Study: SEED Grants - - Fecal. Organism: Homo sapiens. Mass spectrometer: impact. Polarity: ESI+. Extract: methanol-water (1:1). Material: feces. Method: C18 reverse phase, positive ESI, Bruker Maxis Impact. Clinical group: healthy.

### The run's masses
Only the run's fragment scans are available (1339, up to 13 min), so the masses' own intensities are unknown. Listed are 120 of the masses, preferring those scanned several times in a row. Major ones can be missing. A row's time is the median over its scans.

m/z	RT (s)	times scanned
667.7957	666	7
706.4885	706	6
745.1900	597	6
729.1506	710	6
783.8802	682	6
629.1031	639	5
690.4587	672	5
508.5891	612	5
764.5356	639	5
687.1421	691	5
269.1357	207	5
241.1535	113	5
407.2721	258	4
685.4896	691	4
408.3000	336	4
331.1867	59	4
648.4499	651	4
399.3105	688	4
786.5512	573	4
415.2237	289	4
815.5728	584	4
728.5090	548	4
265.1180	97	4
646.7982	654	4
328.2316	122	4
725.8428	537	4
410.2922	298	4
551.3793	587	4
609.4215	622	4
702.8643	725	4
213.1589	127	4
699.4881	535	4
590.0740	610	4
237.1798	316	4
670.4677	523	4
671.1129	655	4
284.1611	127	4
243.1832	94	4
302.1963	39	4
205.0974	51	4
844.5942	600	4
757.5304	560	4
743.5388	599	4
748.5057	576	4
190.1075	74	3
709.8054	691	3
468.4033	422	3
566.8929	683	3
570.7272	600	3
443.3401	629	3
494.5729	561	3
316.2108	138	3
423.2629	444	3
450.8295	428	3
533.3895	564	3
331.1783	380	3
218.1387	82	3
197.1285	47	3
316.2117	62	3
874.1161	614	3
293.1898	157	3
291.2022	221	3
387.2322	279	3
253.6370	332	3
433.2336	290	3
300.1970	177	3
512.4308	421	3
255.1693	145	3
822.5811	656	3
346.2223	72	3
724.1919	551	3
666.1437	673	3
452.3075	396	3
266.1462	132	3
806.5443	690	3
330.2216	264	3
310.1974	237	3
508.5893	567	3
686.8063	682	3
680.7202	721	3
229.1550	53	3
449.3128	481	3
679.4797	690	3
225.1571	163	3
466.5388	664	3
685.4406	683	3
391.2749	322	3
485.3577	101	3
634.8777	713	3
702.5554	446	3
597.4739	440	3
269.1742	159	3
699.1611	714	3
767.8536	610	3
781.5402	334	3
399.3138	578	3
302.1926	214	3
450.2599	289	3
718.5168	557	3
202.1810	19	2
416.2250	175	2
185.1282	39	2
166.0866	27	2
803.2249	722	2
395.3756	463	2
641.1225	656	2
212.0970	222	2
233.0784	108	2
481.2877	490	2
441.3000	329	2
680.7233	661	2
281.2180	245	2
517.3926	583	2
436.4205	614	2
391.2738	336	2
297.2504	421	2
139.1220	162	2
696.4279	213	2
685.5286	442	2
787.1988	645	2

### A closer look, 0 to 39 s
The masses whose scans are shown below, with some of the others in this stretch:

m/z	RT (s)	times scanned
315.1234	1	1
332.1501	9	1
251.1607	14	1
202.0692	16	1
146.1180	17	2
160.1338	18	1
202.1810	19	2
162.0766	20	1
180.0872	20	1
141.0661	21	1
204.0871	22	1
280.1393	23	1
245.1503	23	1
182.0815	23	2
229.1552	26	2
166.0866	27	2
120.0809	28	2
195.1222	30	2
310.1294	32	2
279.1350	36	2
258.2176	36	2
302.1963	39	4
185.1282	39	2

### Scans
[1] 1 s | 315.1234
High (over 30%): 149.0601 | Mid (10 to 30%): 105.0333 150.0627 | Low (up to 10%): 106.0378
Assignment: Tentatively Diethylene glycol dibenzoate, O=C(OCCOCCOC(=O)c1ccccc1)c1ccccc1 (C18H18O5, [M+H]+). (p = 0.55).
Possible structures for C18H18O5 [M+H]+ (probability): Diethylene glycol dibenzoate, O=C(OCCOCCOC(=O)c1ccccc1)c1ccccc1: 0.55; none of these: 0.45
Annotated peaks: 149.0601: C9H9O2+; 105.0333: C7H5O+

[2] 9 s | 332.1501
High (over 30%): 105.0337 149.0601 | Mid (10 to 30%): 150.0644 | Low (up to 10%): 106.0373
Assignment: Likely Diethylene glycol dibenzoate, O=C(OCCOCCOC(=O)c1ccccc1)c1ccccc1 or a close isomer (C18H18O5, [M+NH4]+). (p = 0.89).
Possible structures for C18H18O5 [M+NH4]+ (probability): Diethylene glycol dibenzoate, O=C(OCCOCCOC(=O)c1ccccc1)c1ccccc1: 0.49; none of these: 0.51
Annotated peaks: 149.0601: C9H9O2+; 105.0337: C7H5O+

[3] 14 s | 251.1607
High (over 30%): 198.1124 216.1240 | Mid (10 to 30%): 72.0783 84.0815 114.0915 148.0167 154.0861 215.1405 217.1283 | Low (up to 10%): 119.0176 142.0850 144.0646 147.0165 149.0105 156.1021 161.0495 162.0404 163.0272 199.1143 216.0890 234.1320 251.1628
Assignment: Ion C10H23N2O5+, likely [M+H]+ of C10H22N2O5; structure open. (p = 0.95).
Possible structures for C10H22N2O5 [M+H]+ (probability): NCCCCNCC(=O)C(O)C(O)C(O)CO (in silico): 0.10; NCCCCNCC1(O)OCC(O)C(O)C1O (in silico): 0.06; NCCCCNC(C=O)C(O)C(O)C(O)CO (in silico): 0.04; none of these: 0.80
Annotated peaks: 234.1320: C10H20NO5+ (loss of NH3); 216.1240: C10H18NO4+ (loss of H2O + NH3); 215.1405: C10H19N2O3+ (loss of 2 H2O); 198.1124: C10H16NO3+ (loss of 2 H2O + NH3); 156.1021: C8H14NO2+; 154.0861: C8H12NO2+; 142.0850: C7H12NO2+; 114.0915: C6H12NO+; 84.0815: C5H10N+

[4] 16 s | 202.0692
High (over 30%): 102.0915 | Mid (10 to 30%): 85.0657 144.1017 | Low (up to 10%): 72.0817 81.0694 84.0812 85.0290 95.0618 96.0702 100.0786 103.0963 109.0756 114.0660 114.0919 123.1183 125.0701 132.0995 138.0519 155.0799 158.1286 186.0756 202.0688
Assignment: Ion formula probably C6H13NNaO5+. (p = 0.66).
Possible structures for C6H13NO5 [M+Na]+ (probability): 2-amino-3,4,5,6-tetrahydroxyhexanal, NC(C=O)C(O)C(O)C(O)CO: 0.26; none of these: 0.74
Annotated peaks: 202.0688: precursor; 138.0519: C5H9NNaO2+ (loss of CH2O2 + H2O); 85.0657: C5H9O+; 85.0290: C4H5O2+; 84.0812: C5H10N+; 81.0694: C6H9+; 72.0817: C4H10N+

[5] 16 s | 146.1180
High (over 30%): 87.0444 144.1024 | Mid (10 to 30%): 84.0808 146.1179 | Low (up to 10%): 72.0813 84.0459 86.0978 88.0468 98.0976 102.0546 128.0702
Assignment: Ion formula C7H16NO2+; adduct and structure open.

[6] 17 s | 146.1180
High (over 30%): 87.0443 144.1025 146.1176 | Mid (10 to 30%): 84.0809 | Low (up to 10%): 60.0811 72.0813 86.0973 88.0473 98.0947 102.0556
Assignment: Tentatively Acetylcholine, CC(=O)OCC[N+](C)(C)C (C7H16NO2, [M]+). (p = 0.55).
Possible structures for C7H16NO2 [M]+ (probability): Acetylcholine, CC(=O)OCC[N+](C)(C)C: 0.55; Deoxycarnitine, C[N+](C)(C)CCCC(=O)O: 0.09; none of these: 0.36
Annotated peaks: 146.1176: precursor; 102.0556: C4H8NO2+ (loss of C3H8); 98.0947: C6H12N+ (loss of CH4O2); 87.0443: C4H7O2+ (loss of C3H9N); 86.0973: C5H12N+ (loss of C2H4O2); 84.0809: C5H10N+ (loss of C2H6O2); 72.0813: C4H10N+ (loss of C3H6O2)

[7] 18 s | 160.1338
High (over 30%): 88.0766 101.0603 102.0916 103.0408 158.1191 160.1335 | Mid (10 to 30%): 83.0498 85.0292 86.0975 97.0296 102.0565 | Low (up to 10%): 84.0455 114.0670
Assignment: Ion formula C8H18NO2+; adduct and structure open. (p = 1.00).
Annotated peaks: 160.1335: precursor; 102.0916: C5H12NO+ (loss of C3H6O); 102.0565: C4H8NO2+ (loss of C4H10); 101.0603: C5H9O2+ (loss of C3H9N); 88.0766: C4H10NO+ (loss of C4H8O); 86.0975: C5H12N+ (loss of C3H6O2); 85.0292: C4H5O2+; 84.0455: C4H6NO+; 83.0498: C5H7O+

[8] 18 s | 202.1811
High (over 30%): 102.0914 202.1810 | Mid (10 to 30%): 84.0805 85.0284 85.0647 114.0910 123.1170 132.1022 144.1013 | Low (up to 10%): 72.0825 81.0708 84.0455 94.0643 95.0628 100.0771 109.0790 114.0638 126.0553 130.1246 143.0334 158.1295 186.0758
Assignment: Tentatively 4-Hydroxy-1-(2-hydroxyethyl)-2,2,6,6-tetramethylpiperidine, CC1(C)CC(O)CC(C)(C)N1CCO (C11H23NO2, [M+H]+). (p = 0.55).
Possible structures for C11H23NO2 [M+H]+ (probability): 4-Hydroxy-1-(2-hydroxyethyl)-2,2,6,6-tetramethylpiperidine, CC1(C)CC(O)CC(C)(C)N1CCO: 0.55; 1-(1-hydroxyethyl)-2,2,6,6-tetramethylpiperidin-4-ol, CC(O)N1C(C)(C)CC(O)CC1(C)C: 0.05; 2,6-diethyl-1-hydroxy-2,6-dimethylpiperidin-4-ol, CCC1(C)CC(O)CC(C)(CC)N1O: 0.05; 1-(2-hydroxyethyl)-2,2,5,5-tetramethylpiperidin-4-ol, CC1(C)CN(CCO)C(C)(C)CC1O: 0.04; none of these: 0.31
Annotated peaks: 202.1810: precursor; 144.1013: C7H14NO2+ (loss of C4H10); 132.1022: C6H14NO2+ (loss of C5H10); 123.1170: C9H15+; 114.0910: C6H12NO+ (loss of C5H12O); 102.0914: C5H12NO+; 100.0771: C5H10NO+; 94.0643: C6H8N+; 85.0647: C5H9O+; 85.0284: C4H5O2+; 84.0805: C5H10N+; 84.0455: C4H6NO+; 81.0708: C6H9+; 72.0825: C4H10N+

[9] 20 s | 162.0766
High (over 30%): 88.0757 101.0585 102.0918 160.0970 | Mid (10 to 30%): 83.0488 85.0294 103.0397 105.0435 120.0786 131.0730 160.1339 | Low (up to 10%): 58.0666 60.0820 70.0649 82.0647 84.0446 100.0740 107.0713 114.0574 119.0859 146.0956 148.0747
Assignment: Ion formula probably C6H12NO4+. (p = 0.65).
Annotated peaks: 107.0713: C4H11O3+ (loss of C2HNO); 103.0397: C4H7O3+ (loss of C2H5NO); 101.0585: C5H9O2+ (loss of CH3NO2); 100.0740: C5H10NO+ (loss of CH2O3); 88.0757: C4H10NO+ (loss of C2H2O3); 85.0294: C4H5O2+ (loss of C2H7NO2); 84.0446: C4H6NO+ (loss of C2H6O3); 83.0488: C5H7O+ (loss of CH5NO3); 82.0647: C5H8N+ (loss of CH4O4); 70.0649: C4H8N+ (loss of C2H4O4); 60.0820: C3H10N+; 58.0666: C3H8N+

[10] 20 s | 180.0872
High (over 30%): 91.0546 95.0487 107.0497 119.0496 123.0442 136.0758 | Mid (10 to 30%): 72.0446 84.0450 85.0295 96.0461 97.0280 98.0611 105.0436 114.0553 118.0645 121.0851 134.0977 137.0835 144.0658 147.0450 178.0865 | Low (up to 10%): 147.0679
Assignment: Ion C6H14NO5+, likely [M+H]+ of C6H13NO5; structure open. Some main peaks are unassigned, so the spectrum may be mixed.

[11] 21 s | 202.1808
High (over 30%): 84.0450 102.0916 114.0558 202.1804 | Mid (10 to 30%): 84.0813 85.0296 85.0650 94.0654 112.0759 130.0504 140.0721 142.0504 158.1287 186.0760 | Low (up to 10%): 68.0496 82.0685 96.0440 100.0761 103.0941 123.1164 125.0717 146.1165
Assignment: Tentatively 4-Hydroxy-1-(2-hydroxyethyl)-2,2,6,6-tetramethylpiperidine, CC1(C)CC(O)CC(C)(C)N1CCO or a related isomer (C11H23NO2, [M+H]+). (p = 0.57).
Possible structures for C11H23NO2 [M+H]+ (probability): 4-Hydroxy-1-(2-hydroxyethyl)-2,2,6,6-tetramethylpiperidine, CC1(C)CC(O)CC(C)(C)N1CCO: 0.45; none of these: 0.55
Annotated peaks: 202.1804: precursor; 146.1165: C7H16NO2+ (loss of C4H8); 123.1164: C9H15+; 102.0916: C5H12NO+; 100.0761: C5H10NO+; 94.0654: C6H8N+; 85.0650: C5H9O+; 85.0296: C4H5O2+; 84.0813: C5H10N+; 84.0450: C4H6NO+; 68.0496: C4H6N+

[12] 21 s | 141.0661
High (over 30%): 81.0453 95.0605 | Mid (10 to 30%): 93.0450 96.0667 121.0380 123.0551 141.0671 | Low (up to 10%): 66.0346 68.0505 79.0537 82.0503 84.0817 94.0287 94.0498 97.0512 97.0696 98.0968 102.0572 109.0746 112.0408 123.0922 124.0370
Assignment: Tentatively imidazole propionate, O=C(O)CCc1c[nH]cn1 (C6H8N2O2, [M+H]+). (p = 0.68). Class: Azoles.
Possible structures for C6H8N2O2 [M+H]+ (probability): imidazole propionate, O=C(O)CCc1c[nH]cn1: 0.68; none of these: 0.32
Annotated peaks: 141.0671: precursor; 123.0551: C6H7N2O+ (loss of H2O); 112.0408: C5H6NO2+ (loss of CH3N); 95.0605: C5H7N2+ (loss of CH2O2); 93.0450: C5H5N2+ (loss of CH4O2); 81.0453: C4H5N2+ (loss of C2H4O2); 68.0505: C4H6N+ (loss of C2H3NO2)

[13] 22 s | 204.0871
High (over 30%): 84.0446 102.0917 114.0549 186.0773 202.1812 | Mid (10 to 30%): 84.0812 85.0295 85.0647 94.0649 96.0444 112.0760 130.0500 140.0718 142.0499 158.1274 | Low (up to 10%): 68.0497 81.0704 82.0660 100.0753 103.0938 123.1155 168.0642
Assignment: Ion formula C8H14NO5+; adduct and structure open. (p = 1.00). Class: Carboxylic acids and derivatives.
Annotated peaks: 186.0773: C8H12NO4+ (loss of H2O); 168.0642: C8H10NO3+ (loss of 2 H2O); 142.0499: C6H8NO3+ (loss of C2H6O2); 140.0718: C7H10NO2+ (loss of CH2O2 + H2O); 130.0500: C5H8NO3+ (loss of C3H6O2); 114.0549: C5H8NO2+ (loss of C3H6O3); 112.0760: C6H10NO+ (loss of C2H4O4); 102.0917: C5H12NO+; 100.0753: C5H10NO+; 96.0444: C5H6NO+; 94.0649: C6H8N+; 85.0647: C5H9O+; 85.0295: C4H5O2+; 84.0812: C5H10N+; 84.0446: C4H6NO+; 82.0660: C5H8N+; 81.0704: C6H9+; 68.0497: C4H6N+

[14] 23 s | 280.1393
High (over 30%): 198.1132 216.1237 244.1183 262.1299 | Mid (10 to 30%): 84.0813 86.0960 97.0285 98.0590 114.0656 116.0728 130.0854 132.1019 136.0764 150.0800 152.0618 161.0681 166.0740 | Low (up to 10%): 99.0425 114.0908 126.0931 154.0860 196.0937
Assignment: Ion C11H22NO7+, likely [M+H]+ of C11H21NO7; structure open. (p = 0.95).
Possible structures for C11H21NO7 [M+H]+ (probability): CC(C)C(NCC(=O)C(O)C(O)C(O)CO)C(=O)O: 0.22; N-(1-Deoxy-1-fructosyl)valine, CC(C)C(NCC1(O)OC(CO)C(O)C1O)C(=O)O: 0.20; N-(1-deoxy-fructopyranos-1-yl)-valine betaine, CC(C)C(NCC1(O)OCC(O)C(O)C1O)C(=O)O: 0.19; CC(C)C(NC(C=O)C(O)C(O)C(O)CO)C(=O)O: 0.08; none of these: 0.31
Annotated peaks: 262.1299: C11H20NO6+ (loss of H2O); 244.1183: C11H18NO5+ (loss of 2 H2O); 216.1237: C10H18NO4+ (loss of CH2O2 + H2O); 198.1132: C10H16NO3+; 154.0860: C8H12NO2+; 136.0764: C8H10NO+; 132.1019: C6H14NO2+; 130.0854: C6H12NO2+; 114.0908: C6H12NO+; 99.0425: C5H7O2+; 98.0590: C5H8NO+; 97.0285: C5H5O2+; 86.0960: C5H12N+; 84.0813: C5H10N+

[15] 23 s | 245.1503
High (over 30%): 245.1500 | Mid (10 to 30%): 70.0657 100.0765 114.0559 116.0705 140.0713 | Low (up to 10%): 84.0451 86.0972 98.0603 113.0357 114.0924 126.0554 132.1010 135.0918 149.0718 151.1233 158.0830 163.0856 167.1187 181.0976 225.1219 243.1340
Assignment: Ion C11H21N2O4+, likely [M]+ of C11H21N2O4; structure open. (p = 0.85).
Possible structures for C11H21N2O4 [M]+ (probability): C[N+](C)(C)C(CO)C(=O)N1CCCC1C(=O)O (in silico): 0.18; none of these: 0.82
Annotated peaks: 245.1500: precursor; 181.0976: C9H13N2O2+; 167.1187: C9H15N2O+ (loss of C2H6O3); 163.0856: C9H11N2O+; 151.1233: C9H15N2+ (loss of C2H6O4); 149.0718: C8H9N2O+; 140.0713: C7H10NO2+; 135.0918: C8H11N2+; 132.1010: C6H14NO2+; 126.0554: C6H8NO2+; 116.0705: C5H10NO2+; 114.0924: C6H12NO+; 114.0559: C5H8NO2+; 113.0357: C4H5N2O2+; 100.0765: C5H10NO+; 98.0603: C5H8NO+; 86.0972: C5H12N+; 84.0451: C4H6NO+; 70.0657: C4H8N+

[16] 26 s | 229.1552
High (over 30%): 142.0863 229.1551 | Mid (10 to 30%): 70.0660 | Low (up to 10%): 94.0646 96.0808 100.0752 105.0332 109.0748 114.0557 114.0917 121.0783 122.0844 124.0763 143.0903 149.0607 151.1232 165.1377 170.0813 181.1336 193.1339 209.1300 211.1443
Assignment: Tentatively Tmap, CC(C(=O)N1CCCC1C(=O)[O-])[N+](C)(C)C (C11H21N2O3, [M]+). (p = 0.63).
Possible structures (probability): Tmap, CC(C(=O)N1CCCC1C(=O)[O-])[N+](C)(C)C as [M]+: 0.63; C[N+](C)(C)CCC(=O)N1CCCC1C(=O)O as [M]+ (in silico): 0.03; none of these: 0.34
Annotated peaks: 229.1551: precursor; 211.1443: C11H19N2O2+ (loss of H2O); 193.1339: C11H17N2O+ (loss of 2 H2O); 170.0813: C8H12NO3+ (loss of C3H9N); 151.1232: C9H15N2+ (loss of C2H6O3); 142.0863: C7H12NO2+ (loss of C4H9NO); 124.0763: C7H10NO+; 114.0917: C6H12NO+; 114.0557: C5H8NO2+; 105.0332: C7H5O+; 96.0808: C6H10N+; 70.0660: C4H8N+

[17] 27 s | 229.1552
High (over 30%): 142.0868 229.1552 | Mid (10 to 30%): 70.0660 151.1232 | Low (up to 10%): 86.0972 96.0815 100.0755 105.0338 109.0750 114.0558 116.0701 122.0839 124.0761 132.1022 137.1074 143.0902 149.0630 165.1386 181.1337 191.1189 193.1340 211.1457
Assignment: Ion C11H21N2O3+, likely [M+H]+ of C11H20N2O3; structure open. (p = 0.81).
Annotated peaks: 229.1552: precursor; 211.1457: C11H19N2O2+ (loss of H2O); 193.1340: C11H17N2O+ (loss of 2 H2O); 181.1337: C10H17N2O+ (loss of CH4O2); 165.1386: C10H17N2+ (loss of CH2O2 + H2O); 151.1232: C9H15N2+ (loss of C2H6O3); 142.0868: C7H12NO2+ (loss of C4H9NO); 137.1074: C8H13N2+ (loss of C3H8O3); 132.1022: C6H14NO2+ (loss of C5H7NO); 124.0761: C7H10NO+; 116.0701: C5H10NO2+; 114.0558: C5H8NO2+; 109.0750: C6H9N2+; 105.0338: C7H5O+; 100.0755: C5H10NO+; 96.0815: C6H10N+; 86.0972: C5H12N+; 70.0660: C4H8N+

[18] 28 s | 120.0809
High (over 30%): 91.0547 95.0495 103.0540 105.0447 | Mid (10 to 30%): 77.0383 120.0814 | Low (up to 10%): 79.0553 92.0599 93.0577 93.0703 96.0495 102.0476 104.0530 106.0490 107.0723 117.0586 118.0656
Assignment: Ion formula C8H10N+; adduct and structure open. Possibly formed in the source. (p = 1.00).
Annotated peaks: 120.0814: precursor; 103.0540: C8H7+ (loss of NH3); 93.0703: C7H9+ (loss of HCN); 91.0547: C7H7+ (loss of CH3N); 79.0553: C6H7+ (loss of C2H3N); 77.0383: C6H5+ (loss of C2H5N)

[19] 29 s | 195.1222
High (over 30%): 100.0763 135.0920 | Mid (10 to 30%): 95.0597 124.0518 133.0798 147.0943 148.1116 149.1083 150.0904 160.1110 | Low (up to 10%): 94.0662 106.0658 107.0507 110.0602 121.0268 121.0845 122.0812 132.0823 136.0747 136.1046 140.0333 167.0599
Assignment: By mass alone: 121.0845 C5H13O3+.

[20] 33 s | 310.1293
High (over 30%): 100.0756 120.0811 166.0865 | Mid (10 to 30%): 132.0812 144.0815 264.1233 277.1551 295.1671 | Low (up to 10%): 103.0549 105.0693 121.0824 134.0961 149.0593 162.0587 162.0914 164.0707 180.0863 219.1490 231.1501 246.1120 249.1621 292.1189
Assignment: Ion C15H20NO6+, likely [M+H]+ of C15H19NO6; structure open. (p = 0.77). Class: Carboxylic acids and derivatives.
Annotated peaks: 292.1189: C15H18NO5+ (loss of H2O); 264.1233: C14H18NO4+ (loss of CH2O2); 246.1120: C14H16NO3+ (loss of CH2O2 + H2O); 180.0863: C6H14NO5+; 166.0865: C9H12NO2+; 164.0707: C9H10NO2+; 162.0914: C10H12NO+; 149.0593: C9H9O2+; 144.0815: C10H10N+; 134.0961: C9H12N+; 132.0812: C9H10N+; 120.0811: C8H10N+; 105.0693: C8H9+; 103.0549: C8H7+; 100.0756: C5H10NO+

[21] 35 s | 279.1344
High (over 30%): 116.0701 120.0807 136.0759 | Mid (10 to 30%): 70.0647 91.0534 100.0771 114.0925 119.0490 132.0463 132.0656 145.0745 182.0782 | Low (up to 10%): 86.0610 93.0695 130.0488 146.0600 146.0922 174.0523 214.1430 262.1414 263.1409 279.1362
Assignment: Tentatively tyrosyl-proline, NC(Cc1ccc(O)cc1)C(=O)N1CCCC1C(=O)O or a related isomer (C14H18N2O4, [M+H]+). (p = 0.56). Class: Carboxylic acids and derivatives.
Possible structures for C14H18N2O4 [M+H]+ (probability): tyrosyl-proline, NC(Cc1ccc(O)cc1)C(=O)N1CCCC1C(=O)O: 0.23; none of these: 0.77
Annotated peaks: 279.1362: precursor; 146.0600: C9H8NO+; 145.0745: C9H9N2+; 136.0759: C8H10NO+; 132.0656: C5H10NO3+; 130.0488: C5H8NO3+; 120.0807: C8H10N+; 119.0490: C8H7O+; 116.0701: C5H10NO2+; 114.0925: C6H12NO+; 100.0771: C5H10NO+; 93.0695: C7H9+; 91.0534: C7H7+; 86.0610: C4H8NO+; 70.0647: C4H8N+

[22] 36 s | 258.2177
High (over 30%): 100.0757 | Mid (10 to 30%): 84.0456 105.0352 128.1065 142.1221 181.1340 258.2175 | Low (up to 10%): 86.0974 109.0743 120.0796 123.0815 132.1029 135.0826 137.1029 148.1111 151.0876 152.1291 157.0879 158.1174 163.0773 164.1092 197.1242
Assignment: Ion C13H28N3O2+, likely [M+H]+ of C13H27N3O2; structure open. This scan alone may not settle the call. (p = 0.74).
Annotated peaks: 258.2175: precursor; 181.1340: C10H17N2O+; 158.1174: C8H16NO2+; 148.1111: C10H14N+; 142.1221: C8H16NO+; 132.1029: C6H14NO2+; 128.1065: C7H14NO+; 123.0815: C8H11O+; 120.0796: C8H10N+; 109.0743: C6H9N2+; 100.0757: C5H10NO+; 86.0974: C5H12N+; 84.0456: C4H6NO+

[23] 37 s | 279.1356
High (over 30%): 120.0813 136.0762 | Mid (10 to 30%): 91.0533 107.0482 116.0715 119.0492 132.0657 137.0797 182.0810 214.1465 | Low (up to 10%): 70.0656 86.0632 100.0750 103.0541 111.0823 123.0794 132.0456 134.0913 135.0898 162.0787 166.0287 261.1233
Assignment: Ion C14H19N2O4+, likely [M+H]+ of C14H18N2O4; structure open. (p = 0.80). Class: Carboxylic acids and derivatives.
Annotated peaks: 261.1233: C14H17N2O3+ (loss of H2O); 182.0810: C9H12NO3+ (loss of C5H7NO); 136.0762: C8H10NO+; 135.0898: C8H11N2+; 132.0657: C5H10NO3+; 132.0456: C8H6NO+; 123.0794: C8H11O+; 120.0813: C8H10N+; 119.0492: C8H7O+; 116.0715: C5H10NO2+; 107.0482: C7H7O+; 103.0541: C8H7+; 100.0750: C5H10NO+; 91.0533: C7H7+; 70.0656: C4H8N+

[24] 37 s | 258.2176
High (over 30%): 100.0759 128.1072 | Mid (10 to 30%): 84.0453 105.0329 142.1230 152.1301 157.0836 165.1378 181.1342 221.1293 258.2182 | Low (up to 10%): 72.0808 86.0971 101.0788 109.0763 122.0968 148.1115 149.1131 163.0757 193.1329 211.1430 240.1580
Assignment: Ion C13H28N3O2+, likely [M+H]+ of C13H27N3O2; structure open. This scan alone may not settle the call. (p = 0.76).
Annotated peaks: 258.2182: precursor; 181.1342: C10H17N2O+; 165.1378: C10H17N2+; 148.1115: C10H14N+; 142.1230: C8H16NO+; 128.1072: C7H14NO+; 122.0968: C8H12N+; 109.0763: C6H9N2+; 105.0329: C7H5O+; 100.0759: C5H10NO+; 86.0971: C5H12N+; 84.0453: C4H6NO+; 72.0808: C4H10N+

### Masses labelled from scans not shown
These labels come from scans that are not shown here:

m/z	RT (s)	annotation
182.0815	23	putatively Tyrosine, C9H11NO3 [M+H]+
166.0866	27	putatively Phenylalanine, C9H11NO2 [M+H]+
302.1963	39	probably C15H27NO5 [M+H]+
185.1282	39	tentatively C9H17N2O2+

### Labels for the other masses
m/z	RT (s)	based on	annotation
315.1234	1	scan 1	tentatively Diethylene glycol dibenzoate, C18H18O5 [M+H]+, usually a lab contaminant
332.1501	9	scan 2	likely Diethylene glycol dibenzoate or an isomer, C18H18O5 [M+NH4]+, usually a lab contaminant
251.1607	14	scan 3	probably C10H22N2O5 [M+H]+
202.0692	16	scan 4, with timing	probably [M+Na]+ of the molecule that gives 180.0872 (C6H13NO5)
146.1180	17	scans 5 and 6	tentatively Acetylcholine, C7H16NO2 [M]+
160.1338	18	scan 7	C8H18NO2+
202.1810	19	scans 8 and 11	tentatively 4-Hydroxy-1-(2-hydroxyethyl)-2,2,6,6-tetramethylpiperidine, C11H23NO2 [M+H]+, usually a lab contaminant
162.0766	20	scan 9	tentatively C6H12NO4+
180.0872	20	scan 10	probably C6H13NO5 [M+H]+ (the spectrum may be mixed)
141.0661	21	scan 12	tentatively imidazole propionate, C6H8N2O2 [M+H]+
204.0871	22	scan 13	C8H14NO5+
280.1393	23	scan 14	probably C11H21NO7 [M+H]+
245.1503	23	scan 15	probably C11H21N2O4 [M]+
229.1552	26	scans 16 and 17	tentatively Tmap, C11H21N2O3 [M]+
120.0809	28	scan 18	C8H10N+
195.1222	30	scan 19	unassigned
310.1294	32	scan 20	probably C15H19NO6 [M+H]+
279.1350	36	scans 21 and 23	tentatively tyrosyl-proline or an isomer, C14H18N2O4 [M+H]+
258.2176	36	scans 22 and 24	probably C13H27N3O2 [M+H]+

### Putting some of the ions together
- At 20 s, 2 masses probably come from one molecule, C6H13NO5: 180.0872 [M+H]+ and 202.0692 [M+Na]+.